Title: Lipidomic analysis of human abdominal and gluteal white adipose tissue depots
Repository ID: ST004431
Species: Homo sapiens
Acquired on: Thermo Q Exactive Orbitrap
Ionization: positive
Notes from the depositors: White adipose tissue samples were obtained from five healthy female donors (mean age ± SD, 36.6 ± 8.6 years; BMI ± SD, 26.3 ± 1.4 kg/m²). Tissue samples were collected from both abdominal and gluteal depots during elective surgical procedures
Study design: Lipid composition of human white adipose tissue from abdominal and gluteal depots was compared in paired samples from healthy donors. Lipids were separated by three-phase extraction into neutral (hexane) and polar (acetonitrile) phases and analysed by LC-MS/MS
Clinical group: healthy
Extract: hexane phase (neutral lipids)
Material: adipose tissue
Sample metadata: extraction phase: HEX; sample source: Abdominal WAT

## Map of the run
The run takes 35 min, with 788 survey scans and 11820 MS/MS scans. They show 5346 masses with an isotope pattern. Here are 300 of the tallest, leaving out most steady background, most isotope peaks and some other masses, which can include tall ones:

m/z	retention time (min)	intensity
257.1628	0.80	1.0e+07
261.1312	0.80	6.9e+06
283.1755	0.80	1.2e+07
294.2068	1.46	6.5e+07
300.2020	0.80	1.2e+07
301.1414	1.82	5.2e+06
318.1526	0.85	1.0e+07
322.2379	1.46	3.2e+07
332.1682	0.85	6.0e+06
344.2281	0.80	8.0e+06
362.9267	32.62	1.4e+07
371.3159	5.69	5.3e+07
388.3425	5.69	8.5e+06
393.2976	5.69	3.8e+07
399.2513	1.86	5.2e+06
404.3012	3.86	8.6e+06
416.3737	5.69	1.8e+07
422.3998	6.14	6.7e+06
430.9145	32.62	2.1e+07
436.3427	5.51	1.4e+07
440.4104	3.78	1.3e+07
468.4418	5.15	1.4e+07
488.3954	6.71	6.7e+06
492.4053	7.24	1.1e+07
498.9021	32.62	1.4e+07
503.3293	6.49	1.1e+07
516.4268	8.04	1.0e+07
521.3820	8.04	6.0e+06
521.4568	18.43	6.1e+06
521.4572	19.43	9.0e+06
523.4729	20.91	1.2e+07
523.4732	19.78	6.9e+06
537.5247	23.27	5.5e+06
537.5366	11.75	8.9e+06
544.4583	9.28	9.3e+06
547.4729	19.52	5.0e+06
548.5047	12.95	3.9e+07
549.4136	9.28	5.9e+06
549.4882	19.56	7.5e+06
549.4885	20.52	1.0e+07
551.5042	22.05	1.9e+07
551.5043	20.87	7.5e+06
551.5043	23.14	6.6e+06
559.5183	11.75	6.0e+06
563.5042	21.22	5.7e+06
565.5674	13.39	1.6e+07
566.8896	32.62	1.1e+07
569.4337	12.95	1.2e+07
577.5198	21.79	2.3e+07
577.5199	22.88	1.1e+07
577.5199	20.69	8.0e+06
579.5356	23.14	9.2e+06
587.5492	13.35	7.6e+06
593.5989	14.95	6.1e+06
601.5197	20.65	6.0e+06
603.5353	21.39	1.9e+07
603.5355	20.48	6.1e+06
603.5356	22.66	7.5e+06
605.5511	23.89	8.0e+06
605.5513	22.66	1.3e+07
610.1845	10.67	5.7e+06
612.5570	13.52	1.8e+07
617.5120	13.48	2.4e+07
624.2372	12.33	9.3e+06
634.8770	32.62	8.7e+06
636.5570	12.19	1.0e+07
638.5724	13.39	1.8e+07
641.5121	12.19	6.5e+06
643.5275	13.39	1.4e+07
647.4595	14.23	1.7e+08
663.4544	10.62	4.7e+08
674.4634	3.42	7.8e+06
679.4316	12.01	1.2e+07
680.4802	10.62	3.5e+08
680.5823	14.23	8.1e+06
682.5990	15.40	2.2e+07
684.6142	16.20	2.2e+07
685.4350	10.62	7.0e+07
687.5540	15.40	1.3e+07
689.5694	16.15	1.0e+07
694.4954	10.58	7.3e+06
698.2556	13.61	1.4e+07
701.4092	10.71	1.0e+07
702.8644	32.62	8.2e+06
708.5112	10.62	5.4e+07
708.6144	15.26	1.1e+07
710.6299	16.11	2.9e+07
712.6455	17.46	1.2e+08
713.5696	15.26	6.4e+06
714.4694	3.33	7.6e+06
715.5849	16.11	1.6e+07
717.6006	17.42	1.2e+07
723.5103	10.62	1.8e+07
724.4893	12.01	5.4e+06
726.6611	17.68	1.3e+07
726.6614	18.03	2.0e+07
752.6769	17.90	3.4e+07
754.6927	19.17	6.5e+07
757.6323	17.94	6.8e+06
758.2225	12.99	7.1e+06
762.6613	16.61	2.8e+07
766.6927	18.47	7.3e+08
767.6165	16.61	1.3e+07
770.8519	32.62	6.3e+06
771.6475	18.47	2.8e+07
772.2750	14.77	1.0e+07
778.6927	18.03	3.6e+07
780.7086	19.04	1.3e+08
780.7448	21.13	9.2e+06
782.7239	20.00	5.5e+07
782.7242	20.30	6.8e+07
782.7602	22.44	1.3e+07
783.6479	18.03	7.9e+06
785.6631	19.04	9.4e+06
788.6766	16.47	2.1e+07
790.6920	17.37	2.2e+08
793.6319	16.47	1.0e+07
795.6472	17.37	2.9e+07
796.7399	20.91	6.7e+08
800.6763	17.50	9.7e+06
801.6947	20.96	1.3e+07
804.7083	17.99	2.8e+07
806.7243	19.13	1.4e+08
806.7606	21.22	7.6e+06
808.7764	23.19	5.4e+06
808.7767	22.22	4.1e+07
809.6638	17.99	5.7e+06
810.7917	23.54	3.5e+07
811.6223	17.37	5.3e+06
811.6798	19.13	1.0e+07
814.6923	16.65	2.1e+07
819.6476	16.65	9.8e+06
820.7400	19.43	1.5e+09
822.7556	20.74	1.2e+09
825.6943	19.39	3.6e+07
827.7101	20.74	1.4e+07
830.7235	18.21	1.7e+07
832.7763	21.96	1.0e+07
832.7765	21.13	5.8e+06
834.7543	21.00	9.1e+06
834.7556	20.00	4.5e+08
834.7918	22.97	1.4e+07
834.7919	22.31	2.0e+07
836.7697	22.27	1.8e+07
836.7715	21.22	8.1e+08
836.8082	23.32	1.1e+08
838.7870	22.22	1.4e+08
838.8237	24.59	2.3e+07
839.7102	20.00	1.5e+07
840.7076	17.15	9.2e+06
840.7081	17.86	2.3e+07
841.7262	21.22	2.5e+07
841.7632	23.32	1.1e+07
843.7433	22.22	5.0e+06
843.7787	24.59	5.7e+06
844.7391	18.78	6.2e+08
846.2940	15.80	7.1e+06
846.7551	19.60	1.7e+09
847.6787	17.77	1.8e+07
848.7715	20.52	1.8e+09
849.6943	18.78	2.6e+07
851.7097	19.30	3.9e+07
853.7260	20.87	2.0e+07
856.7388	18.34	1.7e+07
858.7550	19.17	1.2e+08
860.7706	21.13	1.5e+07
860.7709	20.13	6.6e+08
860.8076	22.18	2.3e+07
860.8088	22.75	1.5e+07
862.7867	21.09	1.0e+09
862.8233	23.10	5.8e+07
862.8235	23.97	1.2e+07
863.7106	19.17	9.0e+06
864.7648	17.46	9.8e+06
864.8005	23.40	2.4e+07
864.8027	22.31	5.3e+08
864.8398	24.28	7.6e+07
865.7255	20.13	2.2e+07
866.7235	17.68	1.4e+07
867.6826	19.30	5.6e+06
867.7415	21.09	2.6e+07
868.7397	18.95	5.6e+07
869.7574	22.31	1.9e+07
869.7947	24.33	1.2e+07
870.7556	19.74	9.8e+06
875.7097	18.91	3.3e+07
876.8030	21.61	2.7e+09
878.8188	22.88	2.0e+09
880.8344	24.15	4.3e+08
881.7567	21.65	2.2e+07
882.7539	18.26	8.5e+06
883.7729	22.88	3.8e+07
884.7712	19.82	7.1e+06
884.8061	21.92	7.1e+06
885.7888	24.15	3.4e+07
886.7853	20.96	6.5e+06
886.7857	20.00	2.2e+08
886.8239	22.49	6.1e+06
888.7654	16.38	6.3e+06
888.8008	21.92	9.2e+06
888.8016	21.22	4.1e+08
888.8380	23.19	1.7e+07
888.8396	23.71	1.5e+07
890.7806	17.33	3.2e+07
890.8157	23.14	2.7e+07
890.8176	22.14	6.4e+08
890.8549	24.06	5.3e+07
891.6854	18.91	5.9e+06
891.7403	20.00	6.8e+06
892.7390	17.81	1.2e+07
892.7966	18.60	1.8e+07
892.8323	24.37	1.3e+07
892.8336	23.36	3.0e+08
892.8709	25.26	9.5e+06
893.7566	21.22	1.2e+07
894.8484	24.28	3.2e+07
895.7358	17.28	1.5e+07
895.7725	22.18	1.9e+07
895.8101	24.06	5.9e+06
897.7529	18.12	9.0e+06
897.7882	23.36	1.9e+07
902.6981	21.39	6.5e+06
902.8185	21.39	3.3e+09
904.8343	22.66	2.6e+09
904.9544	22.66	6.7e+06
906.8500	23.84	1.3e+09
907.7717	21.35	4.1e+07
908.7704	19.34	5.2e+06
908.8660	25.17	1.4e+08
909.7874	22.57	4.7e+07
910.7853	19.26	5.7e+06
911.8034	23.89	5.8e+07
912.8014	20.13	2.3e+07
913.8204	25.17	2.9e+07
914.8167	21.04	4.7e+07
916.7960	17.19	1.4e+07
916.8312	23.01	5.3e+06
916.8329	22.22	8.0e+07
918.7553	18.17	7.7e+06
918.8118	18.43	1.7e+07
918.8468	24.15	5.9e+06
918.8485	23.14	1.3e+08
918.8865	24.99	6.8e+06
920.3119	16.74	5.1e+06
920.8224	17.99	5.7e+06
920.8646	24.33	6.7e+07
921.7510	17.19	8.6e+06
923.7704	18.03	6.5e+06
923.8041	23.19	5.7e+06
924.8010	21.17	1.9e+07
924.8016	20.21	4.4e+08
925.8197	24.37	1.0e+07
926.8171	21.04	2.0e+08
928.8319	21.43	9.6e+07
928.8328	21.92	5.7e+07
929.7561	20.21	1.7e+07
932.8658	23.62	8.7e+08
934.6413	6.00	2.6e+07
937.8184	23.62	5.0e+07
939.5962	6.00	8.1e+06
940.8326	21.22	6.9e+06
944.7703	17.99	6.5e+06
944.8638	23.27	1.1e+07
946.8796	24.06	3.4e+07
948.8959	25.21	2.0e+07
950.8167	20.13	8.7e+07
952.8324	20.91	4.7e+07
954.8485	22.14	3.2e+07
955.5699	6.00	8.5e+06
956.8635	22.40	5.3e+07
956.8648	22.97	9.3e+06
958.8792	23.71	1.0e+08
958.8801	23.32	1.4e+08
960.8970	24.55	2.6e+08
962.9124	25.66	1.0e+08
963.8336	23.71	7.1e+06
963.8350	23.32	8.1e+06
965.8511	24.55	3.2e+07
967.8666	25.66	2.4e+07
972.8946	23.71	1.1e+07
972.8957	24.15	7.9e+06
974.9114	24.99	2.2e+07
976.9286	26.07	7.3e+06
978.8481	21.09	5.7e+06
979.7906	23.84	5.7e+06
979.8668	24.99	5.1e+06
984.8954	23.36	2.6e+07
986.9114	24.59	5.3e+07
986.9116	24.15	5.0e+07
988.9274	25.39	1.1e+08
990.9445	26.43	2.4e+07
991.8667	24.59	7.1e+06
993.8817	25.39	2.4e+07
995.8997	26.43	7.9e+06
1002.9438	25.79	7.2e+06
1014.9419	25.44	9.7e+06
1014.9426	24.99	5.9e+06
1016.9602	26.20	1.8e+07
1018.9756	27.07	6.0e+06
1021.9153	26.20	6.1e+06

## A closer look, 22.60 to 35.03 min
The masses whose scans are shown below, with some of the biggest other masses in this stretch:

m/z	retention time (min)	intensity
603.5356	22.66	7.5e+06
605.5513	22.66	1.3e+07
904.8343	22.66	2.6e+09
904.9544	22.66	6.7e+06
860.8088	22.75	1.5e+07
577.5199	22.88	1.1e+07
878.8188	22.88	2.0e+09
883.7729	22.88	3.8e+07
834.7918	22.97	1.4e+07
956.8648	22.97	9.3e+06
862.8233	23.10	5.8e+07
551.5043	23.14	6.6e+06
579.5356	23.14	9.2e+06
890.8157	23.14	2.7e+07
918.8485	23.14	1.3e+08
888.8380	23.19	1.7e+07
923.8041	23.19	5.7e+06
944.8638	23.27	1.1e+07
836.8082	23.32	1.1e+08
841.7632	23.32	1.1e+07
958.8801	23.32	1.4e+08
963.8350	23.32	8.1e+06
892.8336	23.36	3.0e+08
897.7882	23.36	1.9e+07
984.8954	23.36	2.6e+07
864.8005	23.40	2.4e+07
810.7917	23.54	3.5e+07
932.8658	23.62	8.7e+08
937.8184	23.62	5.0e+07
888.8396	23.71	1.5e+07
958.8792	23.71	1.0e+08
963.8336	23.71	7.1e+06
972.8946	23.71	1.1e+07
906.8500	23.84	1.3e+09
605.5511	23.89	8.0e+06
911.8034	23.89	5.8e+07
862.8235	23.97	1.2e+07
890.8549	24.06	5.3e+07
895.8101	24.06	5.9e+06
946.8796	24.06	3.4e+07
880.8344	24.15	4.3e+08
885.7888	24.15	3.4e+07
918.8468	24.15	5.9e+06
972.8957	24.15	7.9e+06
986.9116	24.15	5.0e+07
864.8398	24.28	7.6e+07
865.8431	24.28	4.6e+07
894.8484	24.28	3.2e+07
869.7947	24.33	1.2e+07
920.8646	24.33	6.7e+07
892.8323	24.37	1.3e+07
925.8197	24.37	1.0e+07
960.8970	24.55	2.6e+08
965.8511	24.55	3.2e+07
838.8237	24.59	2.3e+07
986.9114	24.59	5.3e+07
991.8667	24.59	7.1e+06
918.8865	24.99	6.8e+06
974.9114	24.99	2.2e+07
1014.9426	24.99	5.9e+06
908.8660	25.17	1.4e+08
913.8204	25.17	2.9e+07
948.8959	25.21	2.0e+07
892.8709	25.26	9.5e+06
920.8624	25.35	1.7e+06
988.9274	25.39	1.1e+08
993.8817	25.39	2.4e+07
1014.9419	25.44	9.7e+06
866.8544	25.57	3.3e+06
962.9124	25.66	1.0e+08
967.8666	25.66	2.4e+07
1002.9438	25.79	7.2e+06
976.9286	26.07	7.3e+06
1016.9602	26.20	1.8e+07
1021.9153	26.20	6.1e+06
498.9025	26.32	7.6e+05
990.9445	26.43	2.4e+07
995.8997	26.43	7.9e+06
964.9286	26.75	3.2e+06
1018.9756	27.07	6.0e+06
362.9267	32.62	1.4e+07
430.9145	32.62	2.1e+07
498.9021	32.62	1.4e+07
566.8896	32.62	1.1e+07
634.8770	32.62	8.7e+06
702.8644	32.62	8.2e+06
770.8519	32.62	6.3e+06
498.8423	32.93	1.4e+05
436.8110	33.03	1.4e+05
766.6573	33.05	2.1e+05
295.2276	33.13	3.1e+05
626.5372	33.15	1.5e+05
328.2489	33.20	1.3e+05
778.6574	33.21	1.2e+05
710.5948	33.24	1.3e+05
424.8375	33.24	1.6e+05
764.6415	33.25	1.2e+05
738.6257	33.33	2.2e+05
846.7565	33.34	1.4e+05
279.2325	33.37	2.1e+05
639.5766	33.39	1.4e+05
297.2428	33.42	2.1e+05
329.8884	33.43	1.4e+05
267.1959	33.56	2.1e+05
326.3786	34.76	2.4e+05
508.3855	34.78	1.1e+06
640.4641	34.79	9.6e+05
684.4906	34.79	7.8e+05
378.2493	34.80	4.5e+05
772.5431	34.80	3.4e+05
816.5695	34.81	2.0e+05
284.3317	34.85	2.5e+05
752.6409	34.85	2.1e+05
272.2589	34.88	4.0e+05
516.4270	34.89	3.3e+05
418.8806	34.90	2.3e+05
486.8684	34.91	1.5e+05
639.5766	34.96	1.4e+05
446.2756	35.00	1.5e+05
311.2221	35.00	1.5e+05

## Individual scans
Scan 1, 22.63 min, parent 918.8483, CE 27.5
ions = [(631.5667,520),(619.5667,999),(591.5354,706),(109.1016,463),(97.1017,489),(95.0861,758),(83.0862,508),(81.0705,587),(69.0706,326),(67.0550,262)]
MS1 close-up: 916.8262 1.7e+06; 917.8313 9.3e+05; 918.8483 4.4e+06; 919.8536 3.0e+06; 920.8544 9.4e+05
[M+NH4]+ of TG 55:2, C58H108O6 (rule-based lipid annotation). Sum composition; the individual chains are not resolved.
Peak assignments:
  631.5667: C41H75O4+
  619.5667: C40H75O4+
  591.5354: C38H71O4+
  109.1016: C8H13+
  97.1017: C7H13+
  95.0861: C7H11+
  83.0862: C6H11+
  81.0705: C6H9+
  69.0706: C5H9+
  67.0550: C5H7+

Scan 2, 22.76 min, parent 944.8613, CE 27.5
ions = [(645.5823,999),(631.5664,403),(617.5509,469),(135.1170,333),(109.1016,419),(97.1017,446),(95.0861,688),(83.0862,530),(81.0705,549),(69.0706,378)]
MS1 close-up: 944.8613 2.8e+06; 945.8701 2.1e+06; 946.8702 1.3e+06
[M+NH4]+ of TG 57:3, C60H110O6 (rule-based lipid annotation).
Peak assignments:
  645.5823: C42H77O4+
  617.5509: C40H73O4+
  109.1016: C8H13+
  97.1017: C7H13+
  95.0861: C7H11+
  83.0862: C6H11+
  81.0705: C6H9+
  69.0706: C5H9+

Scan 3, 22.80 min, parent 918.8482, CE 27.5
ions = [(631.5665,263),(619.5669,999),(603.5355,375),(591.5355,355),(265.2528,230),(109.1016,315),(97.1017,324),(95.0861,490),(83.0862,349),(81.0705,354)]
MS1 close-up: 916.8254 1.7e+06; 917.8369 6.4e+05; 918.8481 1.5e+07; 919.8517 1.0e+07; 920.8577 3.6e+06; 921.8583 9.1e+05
[M+NH4]+ of TG 55:2, C58H108O6 (rule-based lipid annotation).
Peak assignments:
  631.5665: C41H75O4+
  619.5669: C40H75O4+
  603.5355: C39H71O4+
  591.5355: C38H71O4+
  265.2528: C18H33O+
  109.1016: C8H13+
  97.1017: C7H13+
  95.0861: C7H11+
  83.0862: C6H11+
  81.0705: C6H9+

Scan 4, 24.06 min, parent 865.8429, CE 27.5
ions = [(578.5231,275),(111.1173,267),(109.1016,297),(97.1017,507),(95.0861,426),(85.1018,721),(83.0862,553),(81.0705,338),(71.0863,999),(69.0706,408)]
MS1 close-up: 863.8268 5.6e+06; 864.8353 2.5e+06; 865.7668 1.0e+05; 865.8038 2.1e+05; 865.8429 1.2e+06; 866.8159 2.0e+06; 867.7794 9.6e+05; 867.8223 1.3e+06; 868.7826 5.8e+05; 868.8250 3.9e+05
Tentative composition C55H110NO5+.

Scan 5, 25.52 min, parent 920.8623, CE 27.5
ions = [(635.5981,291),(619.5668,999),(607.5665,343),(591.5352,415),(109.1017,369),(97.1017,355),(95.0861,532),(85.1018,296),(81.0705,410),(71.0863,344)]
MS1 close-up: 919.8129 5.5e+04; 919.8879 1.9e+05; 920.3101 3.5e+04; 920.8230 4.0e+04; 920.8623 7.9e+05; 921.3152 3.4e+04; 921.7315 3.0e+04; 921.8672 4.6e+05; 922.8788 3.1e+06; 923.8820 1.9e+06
[M+NH4]+ of TG 55:1, C58H110O6 (rule-based lipid annotation).
Peak assignments:
  635.5981: C41H79O4+
  619.5668: C40H75O4+
  607.5665: C39H75O4+
  109.1017: C8H13+
  97.1017: C7H13+
  95.0861: C7H11+
  85.1018: C6H13+
  81.0705: C6H9+
  71.0863: C5H11+

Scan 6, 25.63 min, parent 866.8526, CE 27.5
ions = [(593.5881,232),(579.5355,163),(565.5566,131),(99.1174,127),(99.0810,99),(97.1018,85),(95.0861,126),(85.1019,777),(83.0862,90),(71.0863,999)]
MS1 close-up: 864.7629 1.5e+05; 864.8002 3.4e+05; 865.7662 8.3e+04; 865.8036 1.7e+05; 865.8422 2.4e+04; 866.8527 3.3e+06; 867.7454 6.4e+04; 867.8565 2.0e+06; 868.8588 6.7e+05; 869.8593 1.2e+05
Tentative composition C55H112NO5+.
Peak assignments:
  593.5881: C39H77O3+
  565.5566: C37H73O3+
  99.1174: C7H15+
  99.0810: C6H11O+
  97.1018: C7H13+
  95.0861: C7H11+
  85.1019: C6H13+
  83.0862: C6H11+
  71.0863: C5H11+

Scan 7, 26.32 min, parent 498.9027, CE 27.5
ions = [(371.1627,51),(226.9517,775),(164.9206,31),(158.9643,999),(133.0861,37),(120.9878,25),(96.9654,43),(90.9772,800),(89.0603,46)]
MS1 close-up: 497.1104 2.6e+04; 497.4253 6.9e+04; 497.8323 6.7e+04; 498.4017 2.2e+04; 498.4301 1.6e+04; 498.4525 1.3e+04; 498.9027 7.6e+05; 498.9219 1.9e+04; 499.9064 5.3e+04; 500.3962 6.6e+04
Likely salt cluster ion. Estimated probability 0.96.

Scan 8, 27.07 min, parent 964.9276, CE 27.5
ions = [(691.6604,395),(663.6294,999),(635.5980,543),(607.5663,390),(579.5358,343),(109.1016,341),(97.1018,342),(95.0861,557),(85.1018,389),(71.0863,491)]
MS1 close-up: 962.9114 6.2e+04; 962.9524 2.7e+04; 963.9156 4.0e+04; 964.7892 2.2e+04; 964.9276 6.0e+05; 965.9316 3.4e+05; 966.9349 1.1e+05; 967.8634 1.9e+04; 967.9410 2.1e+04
Level 3: TG 58:0 | C61H118O6 | [M+NH4]+.
Peak assignments:
  663.6294: C43H83O4+
  635.5980: C41H79O4+
  579.5358: C37H71O4+
  109.1016: C8H13+
  97.1018: C7H13+
  95.0861: C7H11+
  85.1018: C6H13+
  71.0863: C5H11+

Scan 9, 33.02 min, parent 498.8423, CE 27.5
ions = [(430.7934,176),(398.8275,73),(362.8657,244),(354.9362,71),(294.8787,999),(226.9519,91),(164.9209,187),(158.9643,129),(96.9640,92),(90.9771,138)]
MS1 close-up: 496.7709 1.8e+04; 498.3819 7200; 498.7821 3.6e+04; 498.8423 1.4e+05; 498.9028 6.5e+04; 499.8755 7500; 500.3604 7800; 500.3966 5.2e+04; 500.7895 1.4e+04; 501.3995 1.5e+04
Likely inorganic or metal-containing ion. Estimated probability 0.80.

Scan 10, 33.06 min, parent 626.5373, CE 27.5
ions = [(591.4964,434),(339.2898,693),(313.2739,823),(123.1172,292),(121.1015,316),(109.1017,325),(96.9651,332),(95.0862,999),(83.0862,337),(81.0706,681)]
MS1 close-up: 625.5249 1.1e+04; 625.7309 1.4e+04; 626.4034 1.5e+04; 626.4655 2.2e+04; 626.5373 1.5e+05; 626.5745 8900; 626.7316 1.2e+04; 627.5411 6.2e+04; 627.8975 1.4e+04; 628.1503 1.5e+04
Tentative composition C37H72NO6+.
Peak assignments:
  339.2898: C21H39O3+
  109.1017: C8H13+
  95.0862: C7H11+
  83.0862: C6H11+
  81.0706: C6H9+

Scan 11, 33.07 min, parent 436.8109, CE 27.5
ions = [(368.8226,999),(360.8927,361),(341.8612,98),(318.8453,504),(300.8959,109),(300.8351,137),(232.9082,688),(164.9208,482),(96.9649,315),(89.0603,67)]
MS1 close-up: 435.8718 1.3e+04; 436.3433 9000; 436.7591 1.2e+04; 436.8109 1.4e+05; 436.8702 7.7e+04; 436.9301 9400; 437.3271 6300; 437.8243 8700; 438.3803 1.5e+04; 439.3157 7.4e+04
Likely inorganic or metal-containing ion. Estimated probability 0.80.

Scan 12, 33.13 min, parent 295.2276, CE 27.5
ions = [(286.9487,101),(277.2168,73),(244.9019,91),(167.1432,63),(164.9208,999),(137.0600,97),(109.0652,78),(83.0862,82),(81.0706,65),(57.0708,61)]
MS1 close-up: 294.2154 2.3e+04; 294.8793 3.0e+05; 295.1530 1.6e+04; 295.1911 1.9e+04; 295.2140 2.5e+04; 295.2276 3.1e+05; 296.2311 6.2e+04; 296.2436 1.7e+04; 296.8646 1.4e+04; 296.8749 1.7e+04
Ion C18H31O3+, likely [M+H]+ of C18H30O3; structure open. Much of the strong signal is not assigned to this ion. The spectrum may be mixed.

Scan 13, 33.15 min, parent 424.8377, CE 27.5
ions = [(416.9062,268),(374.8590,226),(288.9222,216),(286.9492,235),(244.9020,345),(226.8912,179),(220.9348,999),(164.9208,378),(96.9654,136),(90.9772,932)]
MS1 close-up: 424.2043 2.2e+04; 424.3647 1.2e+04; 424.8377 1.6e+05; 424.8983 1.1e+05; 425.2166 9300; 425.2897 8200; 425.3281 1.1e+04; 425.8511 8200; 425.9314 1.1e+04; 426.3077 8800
Likely inorganic or metal-containing ion. Estimated probability 0.80.

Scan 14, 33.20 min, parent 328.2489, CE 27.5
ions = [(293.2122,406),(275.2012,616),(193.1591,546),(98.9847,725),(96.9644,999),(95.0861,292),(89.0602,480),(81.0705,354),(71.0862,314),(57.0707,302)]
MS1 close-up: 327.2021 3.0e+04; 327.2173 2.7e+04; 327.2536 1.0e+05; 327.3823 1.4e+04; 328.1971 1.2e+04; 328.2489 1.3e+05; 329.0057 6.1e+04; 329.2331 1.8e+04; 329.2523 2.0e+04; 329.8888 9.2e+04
Ion C18H34NO4+, likely [M+NH4]+ of C18H30O4; structure open. This scan alone may not settle the call. Estimated probability 0.90.
Peak assignments:
  293.2122: C18H29O3+
  275.2012: C18H27O2+
  193.1591: C13H21O+
  95.0861: C7H11+
  81.0705: C6H9+
  71.0862: C5H11+
  57.0707: C4H9+

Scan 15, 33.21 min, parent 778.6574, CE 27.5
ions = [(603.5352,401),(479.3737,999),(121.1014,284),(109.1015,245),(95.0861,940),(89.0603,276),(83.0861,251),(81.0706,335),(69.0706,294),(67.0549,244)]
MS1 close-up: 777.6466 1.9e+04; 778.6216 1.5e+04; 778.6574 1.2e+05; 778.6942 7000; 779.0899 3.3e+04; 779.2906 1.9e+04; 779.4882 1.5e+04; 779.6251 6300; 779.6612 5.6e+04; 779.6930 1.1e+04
Tentative composition C47H88NO7+.
Peak assignments:
  479.3737: C29H51O5+
  109.1015: C8H13+
  95.0861: C7H11+
  83.0861: C6H11+
  81.0706: C6H9+
  69.0706: C5H9+
  67.0549: C5H7+

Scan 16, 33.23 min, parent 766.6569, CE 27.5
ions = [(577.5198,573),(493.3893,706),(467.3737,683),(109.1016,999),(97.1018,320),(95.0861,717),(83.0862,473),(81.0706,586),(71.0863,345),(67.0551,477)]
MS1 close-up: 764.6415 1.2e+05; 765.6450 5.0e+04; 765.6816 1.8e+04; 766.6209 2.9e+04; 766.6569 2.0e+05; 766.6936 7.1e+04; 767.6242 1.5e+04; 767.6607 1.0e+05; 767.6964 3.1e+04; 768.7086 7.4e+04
Tentative composition C46H88NO7+.
Peak assignments:
  577.5198: C37H69O4+
  493.3893: C30H53O5+
  467.3737: C28H51O5+
  109.1016: C8H13+
  97.1018: C7H13+
  95.0861: C7H11+
  83.0862: C6H11+
  81.0706: C6H9+
  71.0863: C5H11+
  67.0551: C5H7+

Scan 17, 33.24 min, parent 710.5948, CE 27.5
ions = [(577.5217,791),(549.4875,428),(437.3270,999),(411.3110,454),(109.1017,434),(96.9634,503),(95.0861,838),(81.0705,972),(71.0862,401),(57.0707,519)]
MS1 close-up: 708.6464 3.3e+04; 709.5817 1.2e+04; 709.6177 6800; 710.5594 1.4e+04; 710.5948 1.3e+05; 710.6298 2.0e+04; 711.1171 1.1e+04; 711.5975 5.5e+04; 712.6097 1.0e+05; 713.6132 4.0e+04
Ranked ion formulas (unconfirmed): C42H80NO7+, score 0.68. Top candidate: [M+H]+ of C42H79NO7. Under C42H80NO7+: fragments: 577.5217 C37H69O4+, 437.3270 C26H45O5+, 411.3110 C24H43O5+, 109.1017 C8H13+, 95.0861 C7H11+, 81.0705 C6H9+, 71.0862 C5H11+, 57.0707 C4H9+.

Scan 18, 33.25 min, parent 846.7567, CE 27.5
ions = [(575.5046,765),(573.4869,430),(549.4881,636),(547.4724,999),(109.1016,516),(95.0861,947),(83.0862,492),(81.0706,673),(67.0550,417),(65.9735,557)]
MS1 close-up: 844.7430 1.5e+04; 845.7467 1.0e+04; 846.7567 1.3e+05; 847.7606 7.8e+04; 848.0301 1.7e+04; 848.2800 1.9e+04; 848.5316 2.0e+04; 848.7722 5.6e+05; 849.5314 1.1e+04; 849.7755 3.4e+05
Composition C53H100NO6+; not identified further. Estimated probability 1.00. Class: Glycerolipids.
Peak assignments:
  575.5046: C37H67O4+
  109.1016: C8H13+
  95.0861: C7H11+
  83.0862: C6H11+
  81.0706: C6H9+
  67.0550: C5H7+

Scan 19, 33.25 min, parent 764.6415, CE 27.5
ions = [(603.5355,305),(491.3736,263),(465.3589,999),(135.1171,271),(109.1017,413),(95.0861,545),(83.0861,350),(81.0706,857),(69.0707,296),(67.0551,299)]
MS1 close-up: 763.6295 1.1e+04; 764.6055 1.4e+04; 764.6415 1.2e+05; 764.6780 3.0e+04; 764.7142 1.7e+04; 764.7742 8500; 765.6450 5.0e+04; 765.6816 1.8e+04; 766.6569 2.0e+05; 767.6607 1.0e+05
Tentative composition C46H86NO7+. Estimated probability 0.55.
Peak assignments:
  603.5355: C39H71O4+
  491.3736: C30H51O5+
  465.3589: C28H49O5+
  109.1017: C8H13+
  95.0861: C7H11+
  83.0861: C6H11+
  81.0706: C6H9+
  69.0707: C5H9+
  67.0551: C5H7+

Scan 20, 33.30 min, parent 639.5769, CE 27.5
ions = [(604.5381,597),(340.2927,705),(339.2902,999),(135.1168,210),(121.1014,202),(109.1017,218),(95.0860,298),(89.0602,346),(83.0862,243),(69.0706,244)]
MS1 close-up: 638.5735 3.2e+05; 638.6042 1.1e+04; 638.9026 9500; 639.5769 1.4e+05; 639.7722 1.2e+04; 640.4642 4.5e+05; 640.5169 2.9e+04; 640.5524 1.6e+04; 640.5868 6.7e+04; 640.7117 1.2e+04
Tentative composition C39H76NO5+.

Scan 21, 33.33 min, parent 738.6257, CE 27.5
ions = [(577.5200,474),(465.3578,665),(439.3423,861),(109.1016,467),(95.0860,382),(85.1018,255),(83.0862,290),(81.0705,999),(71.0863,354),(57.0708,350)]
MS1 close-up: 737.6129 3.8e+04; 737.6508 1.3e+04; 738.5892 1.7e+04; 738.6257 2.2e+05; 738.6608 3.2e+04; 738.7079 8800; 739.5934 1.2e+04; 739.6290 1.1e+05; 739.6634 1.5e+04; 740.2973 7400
Tentative composition C44H84NO7+.
Peak assignments:
  577.5200: C37H69O4+
  465.3578: C28H49O5+
  439.3423: C26H47O5+
  109.1016: C8H13+
  95.0860: C7H11+
  85.1018: C6H13+
  83.0862: C6H11+
  81.0705: C6H9+
  71.0863: C5H11+
  57.0708: C4H9+

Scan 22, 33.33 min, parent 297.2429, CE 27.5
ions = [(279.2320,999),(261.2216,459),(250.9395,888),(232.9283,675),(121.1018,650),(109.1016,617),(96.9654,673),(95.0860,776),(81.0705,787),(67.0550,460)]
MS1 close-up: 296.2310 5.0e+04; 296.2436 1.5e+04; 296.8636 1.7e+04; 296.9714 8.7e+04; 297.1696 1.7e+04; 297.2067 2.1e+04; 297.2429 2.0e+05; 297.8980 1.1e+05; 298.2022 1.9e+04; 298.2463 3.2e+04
Composition C18H33O3+; not identified further. Estimated probability 1.00.
Peak assignments:
  261.2216: C18H29O+
  109.1016: C8H13+
  95.0860: C7H11+
  81.0705: C6H9+
  67.0550: C5H7+

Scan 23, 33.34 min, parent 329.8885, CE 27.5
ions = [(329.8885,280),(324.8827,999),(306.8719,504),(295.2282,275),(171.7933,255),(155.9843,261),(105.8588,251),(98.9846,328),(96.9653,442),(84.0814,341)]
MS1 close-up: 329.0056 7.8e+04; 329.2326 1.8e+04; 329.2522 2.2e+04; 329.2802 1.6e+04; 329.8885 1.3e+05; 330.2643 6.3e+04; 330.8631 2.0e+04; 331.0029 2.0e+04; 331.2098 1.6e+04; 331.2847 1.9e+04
Likely inorganic or metal-containing ion. Estimated probability 0.80.

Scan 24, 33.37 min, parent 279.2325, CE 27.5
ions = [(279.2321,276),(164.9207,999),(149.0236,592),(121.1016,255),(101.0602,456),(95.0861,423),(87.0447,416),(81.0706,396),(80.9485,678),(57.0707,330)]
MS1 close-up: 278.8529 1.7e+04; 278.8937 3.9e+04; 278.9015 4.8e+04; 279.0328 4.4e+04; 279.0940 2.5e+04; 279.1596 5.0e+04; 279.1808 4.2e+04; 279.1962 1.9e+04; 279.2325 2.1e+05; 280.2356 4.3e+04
Tentative composition C18H31O2+. Estimated probability 0.76. The spectrum may be mixed.
Peak assignments:
  279.2321: precursor
  101.0602: C5H9O2+
  95.0861: C7H11+
  87.0447: C4H7O2+
  81.0706: C6H9+
  57.0707: C4H9+

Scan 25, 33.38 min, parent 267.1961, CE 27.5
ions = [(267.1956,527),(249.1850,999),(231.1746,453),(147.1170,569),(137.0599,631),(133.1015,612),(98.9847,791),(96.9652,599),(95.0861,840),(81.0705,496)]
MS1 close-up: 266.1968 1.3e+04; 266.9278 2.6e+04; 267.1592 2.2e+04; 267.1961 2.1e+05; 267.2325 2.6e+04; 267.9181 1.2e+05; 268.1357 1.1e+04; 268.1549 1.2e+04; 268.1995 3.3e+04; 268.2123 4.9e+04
Composition C16H27O3+; not identified further. Estimated probability 0.96.
Peak assignments:
  267.1956: precursor
  231.1746: C16H23O+
  147.1170: C11H15+
  137.0599: C8H9O2+
  133.1015: C10H13+
  95.0861: C7H11+
  81.0705: C6H9+

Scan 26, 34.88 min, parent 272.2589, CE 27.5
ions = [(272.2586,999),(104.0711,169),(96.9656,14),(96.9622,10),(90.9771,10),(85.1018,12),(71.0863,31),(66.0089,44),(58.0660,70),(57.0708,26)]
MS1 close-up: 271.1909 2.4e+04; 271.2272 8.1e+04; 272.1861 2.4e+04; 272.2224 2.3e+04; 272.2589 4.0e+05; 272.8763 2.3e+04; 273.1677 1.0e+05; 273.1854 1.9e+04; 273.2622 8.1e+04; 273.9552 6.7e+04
Tentatively 2-(Dodecyldimethylammonio)acetate, CCCCCCCCCCCC[N+](C)(C)CC(=O)[O-] or a related isomer (C16H33NO2, [M+H]+). Estimated probability 0.67. Class: Carboxylic acids and derivatives.
Peak assignments:
  272.2586: precursor
  104.0711: C4H10NO2+
  85.1018: C6H13+
  71.0863: C5H11+
  58.0660: C3H8N+
  57.0708: C4H9+

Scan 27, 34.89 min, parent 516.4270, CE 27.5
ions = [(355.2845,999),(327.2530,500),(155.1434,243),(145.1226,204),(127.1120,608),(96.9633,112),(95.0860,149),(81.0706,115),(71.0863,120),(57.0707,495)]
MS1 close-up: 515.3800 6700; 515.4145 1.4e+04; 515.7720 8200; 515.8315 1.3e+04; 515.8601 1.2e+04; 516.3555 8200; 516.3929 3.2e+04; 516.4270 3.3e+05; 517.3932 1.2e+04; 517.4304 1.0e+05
Composition C29H58NO6+; not identified further. Estimated probability 1.00. Class: Glycerolipids.
Peak assignments:
  155.1434: C10H19O+
  145.1226: C8H17O2+
  127.1120: C8H15O+
  95.0860: C7H11+
  81.0706: C6H9+
  71.0863: C5H11+
  57.0707: C4H9+

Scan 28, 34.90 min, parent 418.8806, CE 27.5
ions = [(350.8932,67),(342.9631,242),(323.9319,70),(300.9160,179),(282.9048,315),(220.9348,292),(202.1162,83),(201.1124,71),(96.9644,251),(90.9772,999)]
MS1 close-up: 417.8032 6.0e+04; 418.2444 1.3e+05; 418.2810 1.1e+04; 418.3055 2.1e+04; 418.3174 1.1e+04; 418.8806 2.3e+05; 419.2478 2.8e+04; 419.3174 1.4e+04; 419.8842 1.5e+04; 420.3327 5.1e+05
Likely inorganic or metal-containing ion. Estimated probability 0.80.

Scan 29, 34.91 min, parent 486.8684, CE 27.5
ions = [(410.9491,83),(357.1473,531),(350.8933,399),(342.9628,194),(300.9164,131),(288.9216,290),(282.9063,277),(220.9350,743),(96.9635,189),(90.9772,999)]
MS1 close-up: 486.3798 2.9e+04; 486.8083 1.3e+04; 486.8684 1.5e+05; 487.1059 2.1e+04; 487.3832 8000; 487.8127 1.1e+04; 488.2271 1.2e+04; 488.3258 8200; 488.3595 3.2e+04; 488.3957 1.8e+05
Likely inorganic or metal-containing ion. Estimated probability 0.80.

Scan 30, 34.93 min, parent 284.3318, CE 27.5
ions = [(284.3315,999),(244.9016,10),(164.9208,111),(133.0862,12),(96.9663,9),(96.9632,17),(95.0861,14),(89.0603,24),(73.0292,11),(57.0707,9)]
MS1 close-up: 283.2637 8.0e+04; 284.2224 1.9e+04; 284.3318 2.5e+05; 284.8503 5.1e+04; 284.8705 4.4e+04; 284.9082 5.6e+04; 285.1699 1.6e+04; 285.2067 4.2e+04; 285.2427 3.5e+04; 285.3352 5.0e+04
Tentative composition C19H42N+. The call may need more than this one scan.

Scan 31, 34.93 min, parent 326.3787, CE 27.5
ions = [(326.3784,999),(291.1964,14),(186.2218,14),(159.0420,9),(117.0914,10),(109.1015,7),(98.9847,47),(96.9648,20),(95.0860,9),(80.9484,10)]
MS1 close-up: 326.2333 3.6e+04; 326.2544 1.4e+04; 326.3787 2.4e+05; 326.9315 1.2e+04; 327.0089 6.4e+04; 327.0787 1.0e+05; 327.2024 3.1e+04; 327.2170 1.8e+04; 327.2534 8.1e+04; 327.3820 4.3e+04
Tentative composition C22H48N+. The call may need more than this one scan.

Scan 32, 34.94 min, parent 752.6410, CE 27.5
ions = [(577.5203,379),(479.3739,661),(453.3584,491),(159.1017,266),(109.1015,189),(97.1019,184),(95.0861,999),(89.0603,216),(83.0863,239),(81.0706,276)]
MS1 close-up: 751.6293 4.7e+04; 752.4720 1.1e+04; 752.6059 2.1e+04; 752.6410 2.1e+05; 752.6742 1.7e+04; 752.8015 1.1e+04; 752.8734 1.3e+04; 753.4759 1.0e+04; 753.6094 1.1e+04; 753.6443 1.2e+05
Tentative composition C45H86NO7+.
Peak assignments:
  577.5203: C37H69O4+
  479.3739: C29H51O5+
  453.3584: C27H49O5+
  159.1017: C8H15O3+
  109.1015: C8H13+
  97.1019: C7H13+
  95.0861: C7H11+
  83.0863: C6H11+
  81.0706: C6H9+

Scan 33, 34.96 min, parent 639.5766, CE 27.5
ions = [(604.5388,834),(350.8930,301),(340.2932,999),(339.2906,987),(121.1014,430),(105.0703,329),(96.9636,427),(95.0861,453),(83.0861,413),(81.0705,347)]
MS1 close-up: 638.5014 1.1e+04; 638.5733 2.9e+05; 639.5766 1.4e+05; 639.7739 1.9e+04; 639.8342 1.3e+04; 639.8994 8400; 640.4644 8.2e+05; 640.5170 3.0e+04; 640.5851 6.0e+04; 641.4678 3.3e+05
Composition C39H76NO5+; not identified further. What was isolated is the M+1 isotope of that ion.

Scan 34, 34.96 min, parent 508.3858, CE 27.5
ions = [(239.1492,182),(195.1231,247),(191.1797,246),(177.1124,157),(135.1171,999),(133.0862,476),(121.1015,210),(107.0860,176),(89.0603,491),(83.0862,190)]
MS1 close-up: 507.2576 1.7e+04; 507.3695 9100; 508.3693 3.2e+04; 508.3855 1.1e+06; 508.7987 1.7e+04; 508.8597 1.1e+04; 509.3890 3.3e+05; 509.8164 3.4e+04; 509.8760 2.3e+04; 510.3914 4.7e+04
Ion C26H54NO8+, likely [M+NH4]+ of C26H50O8; structure open. Estimated probability 0.78.
Peak assignments:
  239.1492: C10H23O6+
  195.1231: C8H19O5+
  191.1797: C14H23+
  177.1124: C8H17O4+
  133.0862: C6H13O3+
  107.0860: C8H11+
  89.0603: C4H9O2+
  83.0862: C6H11+

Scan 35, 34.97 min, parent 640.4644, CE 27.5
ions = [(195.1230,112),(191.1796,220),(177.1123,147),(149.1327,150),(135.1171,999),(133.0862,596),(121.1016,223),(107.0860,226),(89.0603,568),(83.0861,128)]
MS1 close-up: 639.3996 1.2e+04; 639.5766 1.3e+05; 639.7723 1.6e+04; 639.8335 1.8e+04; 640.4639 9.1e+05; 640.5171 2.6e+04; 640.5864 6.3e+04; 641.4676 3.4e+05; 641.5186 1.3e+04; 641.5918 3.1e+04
Tentative composition C32H66NO11+. The call may need more than this one scan. Estimated probability 0.79.
Peak assignments:
  195.1230: C8H19O5+
  191.1796: C14H23+
  177.1123: C8H17O4+
  133.0862: C6H13O3+
  107.0860: C8H11+
  89.0603: C4H9O2+
  83.0861: C6H11+

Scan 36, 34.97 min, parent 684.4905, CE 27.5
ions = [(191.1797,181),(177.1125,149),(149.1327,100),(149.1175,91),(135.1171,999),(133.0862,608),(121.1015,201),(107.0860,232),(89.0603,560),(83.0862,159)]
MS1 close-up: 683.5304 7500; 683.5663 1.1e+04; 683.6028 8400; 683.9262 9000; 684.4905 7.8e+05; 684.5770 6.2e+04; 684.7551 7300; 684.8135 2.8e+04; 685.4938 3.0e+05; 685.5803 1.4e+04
Ion C34H70NO12+, likely [M+NH4]+ of C34H66O12; structure open. Estimated probability 0.70.
Structure candidates for C34H66O12 [M+NH4]+, most likely first:
  CC(C)CC(C)(C#CC(C)(CC(C)C)OCCOCCOCCOCCOCCO)OCCOCCOCCOCCOCCO 0.21
  something else 0.79
Peak assignments:
  191.1797: C14H23+
  177.1125: C8H17O4+
  133.0862: C6H13O3+
  107.0860: C8H11+
  89.0603: C4H9O2+
  83.0862: C6H11+

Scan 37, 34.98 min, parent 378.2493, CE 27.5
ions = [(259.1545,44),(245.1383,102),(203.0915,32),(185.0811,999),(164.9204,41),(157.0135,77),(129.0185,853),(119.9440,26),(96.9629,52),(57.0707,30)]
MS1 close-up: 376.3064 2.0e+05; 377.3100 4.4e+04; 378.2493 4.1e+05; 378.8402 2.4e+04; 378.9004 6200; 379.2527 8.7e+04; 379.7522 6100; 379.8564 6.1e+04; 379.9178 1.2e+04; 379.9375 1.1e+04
[M+NH4]+ of C18H32O7, probably Tributyl citrate, CCCCOC(=O)CC(O)(CC(=O)OCCCC)C(=O)OCCCC. Estimated probability 0.73. Class: Carboxylic acids and derivatives.
Structure candidates for C18H32O7 [M+NH4]+, most likely first:
  Tributyl citrate, CCCCOC(=O)CC(O)(CC(=O)OCCCC)C(=O)OCCCC 0.73
  tris(2-methylpropyl) 2-hydroxypropane-1,2,3-tricarboxylate, CC(C)COC(=O)CC(O)(CC(=O)OCC(C)C)C(=O)OCC(C)C 0.05
  dibutyl 2-(1-butylperoxyethenyl)-2-hydroxybutanedioate, C=C(OOCCCC)C(O)(CC(=O)OCCCC)C(=O)OCCCC 0.03
  something else 0.19
Peak assignments:
  259.1545: C13H23O5+
  185.0811: C9H13O4+
  157.0135: C6H5O5+
  129.0185: C5H5O4+

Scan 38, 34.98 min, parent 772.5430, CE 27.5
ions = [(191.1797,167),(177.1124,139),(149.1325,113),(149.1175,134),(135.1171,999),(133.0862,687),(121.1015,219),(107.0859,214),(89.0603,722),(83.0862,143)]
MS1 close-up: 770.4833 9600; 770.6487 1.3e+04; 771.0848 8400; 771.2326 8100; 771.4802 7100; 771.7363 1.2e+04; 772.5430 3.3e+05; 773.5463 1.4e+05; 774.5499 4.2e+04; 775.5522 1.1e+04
Tentative composition C38H78NO14+. The call may need more than this one scan. Estimated probability 0.80.
Peak assignments:
  191.1797: C14H23+
  177.1124: C8H17O4+
  133.0862: C6H13O3+
  107.0859: C8H11+
  89.0603: C4H9O2+
  83.0862: C6H11+

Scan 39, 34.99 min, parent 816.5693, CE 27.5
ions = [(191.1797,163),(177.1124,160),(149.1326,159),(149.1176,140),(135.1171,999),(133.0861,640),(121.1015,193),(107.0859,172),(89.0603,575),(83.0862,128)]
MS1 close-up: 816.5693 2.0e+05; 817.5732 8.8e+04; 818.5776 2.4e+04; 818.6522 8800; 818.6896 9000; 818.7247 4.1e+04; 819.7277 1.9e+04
Tentative composition C40H82NO15+. The call may need more than this one scan. Estimated probability 0.83.
Structure candidates for C40H78O15 [M+NH4]+, most likely first:
  CCCCCCCC(=O)OCCOCCOCCOCCOCCOCCOCCOCCOCCOCCOCCOCCOC(=O)CCCCCCC 0.31
  CCCCCCCCCC(=O)OCCOCCOCCOCCOCCOCCOCCOCCOCCOCCOCCOCCOC(=O)CCCCC 0.08
  CCCCC(CC)C(=O)OCCOCCOCCOCCOCCOCCOCCOCCOCCOCCOCCOCCOC(=O)C(CC)CCCC 0.08
  CCCCCCCC(=O)OCCOCCOCCOCCOCCOCCOCCOCCOCCOCCOCCOCCOC(=O)C(CC)CCCC 0.06
  something else 0.47
Peak assignments:
  191.1797: C14H23+
  177.1124: C8H17O4+
  133.0861: C6H13O3+
  107.0859: C8H11+
  89.0603: C4H9O2+
  83.0862: C6H11+

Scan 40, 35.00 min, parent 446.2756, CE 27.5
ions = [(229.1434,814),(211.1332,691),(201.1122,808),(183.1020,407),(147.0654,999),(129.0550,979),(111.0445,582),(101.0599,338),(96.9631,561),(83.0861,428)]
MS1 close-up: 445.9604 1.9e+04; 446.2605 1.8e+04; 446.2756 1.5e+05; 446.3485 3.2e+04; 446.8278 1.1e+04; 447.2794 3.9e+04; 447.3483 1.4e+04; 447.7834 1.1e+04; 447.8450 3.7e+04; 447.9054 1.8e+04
Ion C22H40NO8+, likely [M+NH4]+ of C22H36O8; structure open. Estimated probability 0.79.
Structure candidates for C22H36O8 [M+NH4]+, most likely first:
  O=C1CCCCC(=O)OCCCCOC(=O)CCCCC(=O)OCCCCCCO1 (in silico) 0.10
  CC1(C)COC(=O)CCCCC(=O)OCC(C)(C)COC(=O)CCCCC(=O)OC1 0.06
  something else 0.84
Peak assignments:
  211.1332: C12H19O3+
  201.1122: C10H17O4+
  183.1020: C10H15O3+
  147.0654: C6H11O4+
  129.0550: C6H9O3+
  111.0445: C6H7O2+
  101.0599: C5H9O2+
  83.0861: C6H11+

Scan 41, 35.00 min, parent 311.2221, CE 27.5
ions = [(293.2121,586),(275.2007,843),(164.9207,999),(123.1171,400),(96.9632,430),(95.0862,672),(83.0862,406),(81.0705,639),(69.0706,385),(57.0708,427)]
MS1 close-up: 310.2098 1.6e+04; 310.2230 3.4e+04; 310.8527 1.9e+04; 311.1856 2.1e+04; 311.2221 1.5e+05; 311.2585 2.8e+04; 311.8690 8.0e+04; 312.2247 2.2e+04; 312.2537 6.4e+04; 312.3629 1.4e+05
Composition C18H31O4+; not identified further. Estimated probability 1.00.
Peak assignments:
  293.2121: C18H29O3+
  95.0862: C7H11+
  83.0862: C6H11+
  81.0705: C6H9+
  69.0706: C5H9+
  57.0708: C4H9+

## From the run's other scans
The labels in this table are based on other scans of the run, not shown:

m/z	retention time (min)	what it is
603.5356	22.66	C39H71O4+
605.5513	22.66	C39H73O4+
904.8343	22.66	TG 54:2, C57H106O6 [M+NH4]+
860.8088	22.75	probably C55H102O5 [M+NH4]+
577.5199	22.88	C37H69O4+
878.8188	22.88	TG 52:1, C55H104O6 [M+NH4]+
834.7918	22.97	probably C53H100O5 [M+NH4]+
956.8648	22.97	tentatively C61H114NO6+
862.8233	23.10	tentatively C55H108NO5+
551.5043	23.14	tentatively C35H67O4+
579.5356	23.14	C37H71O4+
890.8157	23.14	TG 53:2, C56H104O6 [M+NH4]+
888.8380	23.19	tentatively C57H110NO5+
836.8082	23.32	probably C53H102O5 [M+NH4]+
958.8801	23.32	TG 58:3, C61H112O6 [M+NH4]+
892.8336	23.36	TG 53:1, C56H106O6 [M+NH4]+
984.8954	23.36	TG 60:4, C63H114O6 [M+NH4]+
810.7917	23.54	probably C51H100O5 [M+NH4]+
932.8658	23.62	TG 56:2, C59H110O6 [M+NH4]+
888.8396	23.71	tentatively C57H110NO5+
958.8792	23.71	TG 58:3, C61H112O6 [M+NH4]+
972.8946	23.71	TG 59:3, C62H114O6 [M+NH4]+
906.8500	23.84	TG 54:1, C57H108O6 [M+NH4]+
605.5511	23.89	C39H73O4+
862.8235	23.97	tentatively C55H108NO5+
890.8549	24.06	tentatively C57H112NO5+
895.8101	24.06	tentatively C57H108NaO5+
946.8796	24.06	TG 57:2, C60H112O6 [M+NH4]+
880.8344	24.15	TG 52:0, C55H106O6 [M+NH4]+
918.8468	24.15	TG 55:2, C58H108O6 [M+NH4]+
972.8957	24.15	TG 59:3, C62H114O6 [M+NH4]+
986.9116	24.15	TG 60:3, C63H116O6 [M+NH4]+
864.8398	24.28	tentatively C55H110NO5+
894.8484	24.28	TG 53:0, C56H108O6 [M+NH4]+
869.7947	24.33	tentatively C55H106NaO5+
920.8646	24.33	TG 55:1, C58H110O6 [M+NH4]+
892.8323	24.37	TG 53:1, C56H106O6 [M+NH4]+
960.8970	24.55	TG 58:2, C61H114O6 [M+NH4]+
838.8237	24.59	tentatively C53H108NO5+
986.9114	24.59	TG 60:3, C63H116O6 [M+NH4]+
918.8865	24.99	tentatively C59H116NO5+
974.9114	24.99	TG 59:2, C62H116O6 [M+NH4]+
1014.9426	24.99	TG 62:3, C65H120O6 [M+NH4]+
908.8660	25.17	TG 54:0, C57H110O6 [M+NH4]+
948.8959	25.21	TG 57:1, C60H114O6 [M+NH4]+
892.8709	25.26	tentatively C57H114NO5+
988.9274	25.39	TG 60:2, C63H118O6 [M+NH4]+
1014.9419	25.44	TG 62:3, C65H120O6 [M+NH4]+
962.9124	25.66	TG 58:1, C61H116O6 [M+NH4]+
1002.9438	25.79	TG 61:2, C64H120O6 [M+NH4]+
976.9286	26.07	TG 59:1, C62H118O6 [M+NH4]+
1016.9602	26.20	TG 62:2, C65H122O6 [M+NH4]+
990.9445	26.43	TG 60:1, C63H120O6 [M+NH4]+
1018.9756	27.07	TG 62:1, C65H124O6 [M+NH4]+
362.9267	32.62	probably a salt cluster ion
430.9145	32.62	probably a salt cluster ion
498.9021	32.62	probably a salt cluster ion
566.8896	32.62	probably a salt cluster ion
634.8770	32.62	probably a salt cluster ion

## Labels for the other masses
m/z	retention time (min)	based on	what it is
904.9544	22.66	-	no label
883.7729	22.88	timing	probably [M+Na]+ of the molecule that gives 878.8188 (TG 52:1)
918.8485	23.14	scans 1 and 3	TG 55:2, C58H108O6 [M+NH4]+
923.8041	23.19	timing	probably [M+Na]+ of the molecule that gives 918.8485 (TG 55:2)
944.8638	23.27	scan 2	TG 57:3, C60H110O6 [M+NH4]+
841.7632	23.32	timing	probably [M+Na]+ of the molecule that gives 836.8082 (C53H102O5)
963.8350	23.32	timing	probably [M+Na]+ of the molecule that gives 958.8801 (TG 58:3)
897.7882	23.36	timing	probably [M+Na]+ of the molecule that gives 892.8336 (TG 53:1)
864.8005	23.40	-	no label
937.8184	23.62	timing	probably [M+Na]+ of the molecule that gives 932.8658 (TG 56:2)
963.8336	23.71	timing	probably [M+Na]+ of the molecule that gives 958.8792 (TG 58:3)
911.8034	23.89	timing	probably [M+Na]+ of the molecule that gives 906.8500 (TG 54:1)
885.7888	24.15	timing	probably [M+Na]+ of the molecule that gives 880.8344 (TG 52:0)
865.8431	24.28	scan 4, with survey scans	probably an isotope peak of 864.8398
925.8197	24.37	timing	probably [M+Na]+ of the molecule that gives 920.8646 (TG 55:1)
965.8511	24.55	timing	probably [M+Na]+ of the molecule that gives 960.8970 (TG 58:2)
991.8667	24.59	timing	probably [M+Na]+ of the molecule that gives 986.9114 (TG 60:3)
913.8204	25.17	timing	probably [M+Na]+ of the molecule that gives 908.8660 (TG 54:0)
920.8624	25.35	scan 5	TG 55:1, C58H110O6 [M+NH4]+
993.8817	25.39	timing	probably [M+Na]+ of the molecule that gives 988.9274 (TG 60:2)
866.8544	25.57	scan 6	tentatively C55H112NO5+
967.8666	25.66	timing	probably [M+Na]+ of the molecule that gives 962.9124 (TG 58:1)
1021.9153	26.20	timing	probably [M+Na]+ of the molecule that gives 1016.9602 (TG 62:2)
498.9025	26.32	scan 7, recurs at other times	probably a salt cluster ion (perhaps background, or a peak's tail)
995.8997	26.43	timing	probably [M+Na]+ of the molecule that gives 990.9445 (TG 60:1)
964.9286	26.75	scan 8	TG 58:0, C61H118O6 [M+NH4]+
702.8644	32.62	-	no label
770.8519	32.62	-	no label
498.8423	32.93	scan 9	probably an inorganic or metal-containing ion
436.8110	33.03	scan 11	probably an inorganic or metal-containing ion
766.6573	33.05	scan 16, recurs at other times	tentatively C46H88NO7+ (perhaps background, or a peak's tail)
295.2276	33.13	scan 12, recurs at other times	probably C18H30O3 [M+H]+ (the spectrum may be mixed) (perhaps background, or a peak's tail)
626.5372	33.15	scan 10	tentatively C37H72NO6+
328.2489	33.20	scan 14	probably C18H30O4 [M+NH4]+
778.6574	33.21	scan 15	tentatively C47H88NO7+
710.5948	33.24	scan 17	no label
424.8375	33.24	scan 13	probably an inorganic or metal-containing ion
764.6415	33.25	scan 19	tentatively C46H86NO7+
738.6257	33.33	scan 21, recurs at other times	tentatively C44H84NO7+ (perhaps background, or a peak's tail)
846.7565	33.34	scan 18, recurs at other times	C53H100NO6+ (perhaps background, or a peak's tail)
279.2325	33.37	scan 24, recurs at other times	tentatively C18H31O2+ (the spectrum may be mixed) (perhaps background, or a peak's tail)
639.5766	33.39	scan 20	perhaps an isotope peak of C39H76NO5+
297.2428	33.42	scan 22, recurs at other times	C18H33O3+ (perhaps background, or a peak's tail)
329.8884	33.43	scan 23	probably an inorganic or metal-containing ion
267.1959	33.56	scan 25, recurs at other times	C16H27O3+ (perhaps background, or a peak's tail)
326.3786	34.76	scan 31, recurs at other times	tentatively C22H48N+ (perhaps background, or a peak's tail)
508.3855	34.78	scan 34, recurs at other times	probably C26H50O8 [M+NH4]+ (perhaps background, or a peak's tail)
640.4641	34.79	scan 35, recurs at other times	tentatively C32H66NO11+ (perhaps background, or a peak's tail)
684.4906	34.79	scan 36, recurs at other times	probably C34H66O12 [M+NH4]+ (perhaps background, or a peak's tail)
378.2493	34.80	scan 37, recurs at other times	likely Tributyl citrate, C18H32O7 [M+NH4]+, usually a lab contaminant (perhaps background, or a peak's tail)
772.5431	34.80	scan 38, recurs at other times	tentatively C38H78NO14+ (perhaps background, or a peak's tail)
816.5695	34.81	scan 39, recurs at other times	tentatively C40H82NO15+ (perhaps background, or a peak's tail)
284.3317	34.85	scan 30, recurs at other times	tentatively C19H42N+ (perhaps background, or a peak's tail)
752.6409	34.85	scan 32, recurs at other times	tentatively C45H86NO7+ (perhaps background, or a peak's tail)
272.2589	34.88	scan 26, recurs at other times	tentatively 2-(Dodecyldimethylammonio)acetate or an isomer, C16H33NO2 [M+H]+, usually a lab contaminant (perhaps background, or a peak's tail)
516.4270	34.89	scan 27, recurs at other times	C29H58NO6+ (perhaps background, or a peak's tail)
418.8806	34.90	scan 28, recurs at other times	probably an inorganic or metal-containing ion (perhaps background, or a peak's tail)
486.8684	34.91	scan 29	probably an inorganic or metal-containing ion
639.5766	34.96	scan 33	perhaps an isotope peak of C39H76NO5+
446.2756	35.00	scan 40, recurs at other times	probably C22H36O8 [M+NH4]+ (perhaps background, or a peak's tail)
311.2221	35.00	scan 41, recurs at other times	C18H31O4+ (perhaps background, or a peak's tail)

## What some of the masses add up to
- At 22.88 min, 2 masses probably come from one molecule, TG 52:1 (C55H104O6): 878.8188 [M+NH4]+ and 883.7729 [M+Na]+.
- At 23.14 min, 2 masses probably come from one molecule, TG 55:2 (C58H108O6): 918.8485 [M+NH4]+ and 923.8041 [M+Na]+.
- At 23.32 min, 2 masses probably come from one molecule, TG 58:3 (C61H112O6): 958.8801 [M+NH4]+ and 963.8350 [M+Na]+.
- At 23.32 min, 2 masses probably come from one molecule, C53H102O5: 836.8082 [M+NH4]+ and 841.7632 [M+Na]+.
- At 23.36 min, 2 masses probably come from one molecule, TG 53:1 (C56H106O6): 892.8336 [M+NH4]+ and 897.7882 [M+Na]+.
- At 23.62 min, 2 masses probably come from one molecule, TG 56:2 (C59H110O6): 932.8658 [M+NH4]+ and 937.8184 [M+Na]+.
- At 23.71 min, 2 masses probably come from one molecule, TG 58:3 (C61H112O6): 958.8792 [M+NH4]+ and 963.8336 [M+Na]+.
- At 23.84 min, 2 masses probably come from one molecule, TG 54:1 (C57H108O6): 906.8500 [M+NH4]+ and 911.8034 [M+Na]+.
- At 24.15 min, 2 masses probably come from one molecule, TG 52:0 (C55H106O6): 880.8344 [M+NH4]+ and 885.7888 [M+Na]+.
- At 24.33 min, 2 masses probably come from one molecule, TG 55:1 (C58H110O6): 920.8646 [M+NH4]+ and 925.8197 [M+Na]+.
- At 24.55 min, 2 masses probably come from one molecule, TG 58:2 (C61H114O6): 960.8970 [M+NH4]+ and 965.8511 [M+Na]+.
- At 24.59 min, 2 masses probably come from one molecule, TG 60:3 (C63H116O6): 986.9114 [M+NH4]+ and 991.8667 [M+Na]+.
- At 25.17 min, 2 masses probably come from one molecule, TG 54:0 (C57H110O6): 908.8660 [M+NH4]+ and 913.8204 [M+Na]+.
- At 25.39 min, 2 masses probably come from one molecule, TG 60:2 (C63H118O6): 988.9274 [M+NH4]+ and 993.8817 [M+Na]+.
- At 25.66 min, 2 masses probably come from one molecule, TG 58:1 (C61H116O6): 962.9124 [M+NH4]+ and 967.8666 [M+Na]+.
- At 26.20 min, 2 masses probably come from one molecule, TG 62:2 (C65H122O6): 1016.9602 [M+NH4]+ and 1021.9153 [M+Na]+.
- At 26.43 min, 2 masses probably come from one molecule, TG 60:1 (C63H120O6): 990.9445 [M+NH4]+ and 995.8997 [M+Na]+.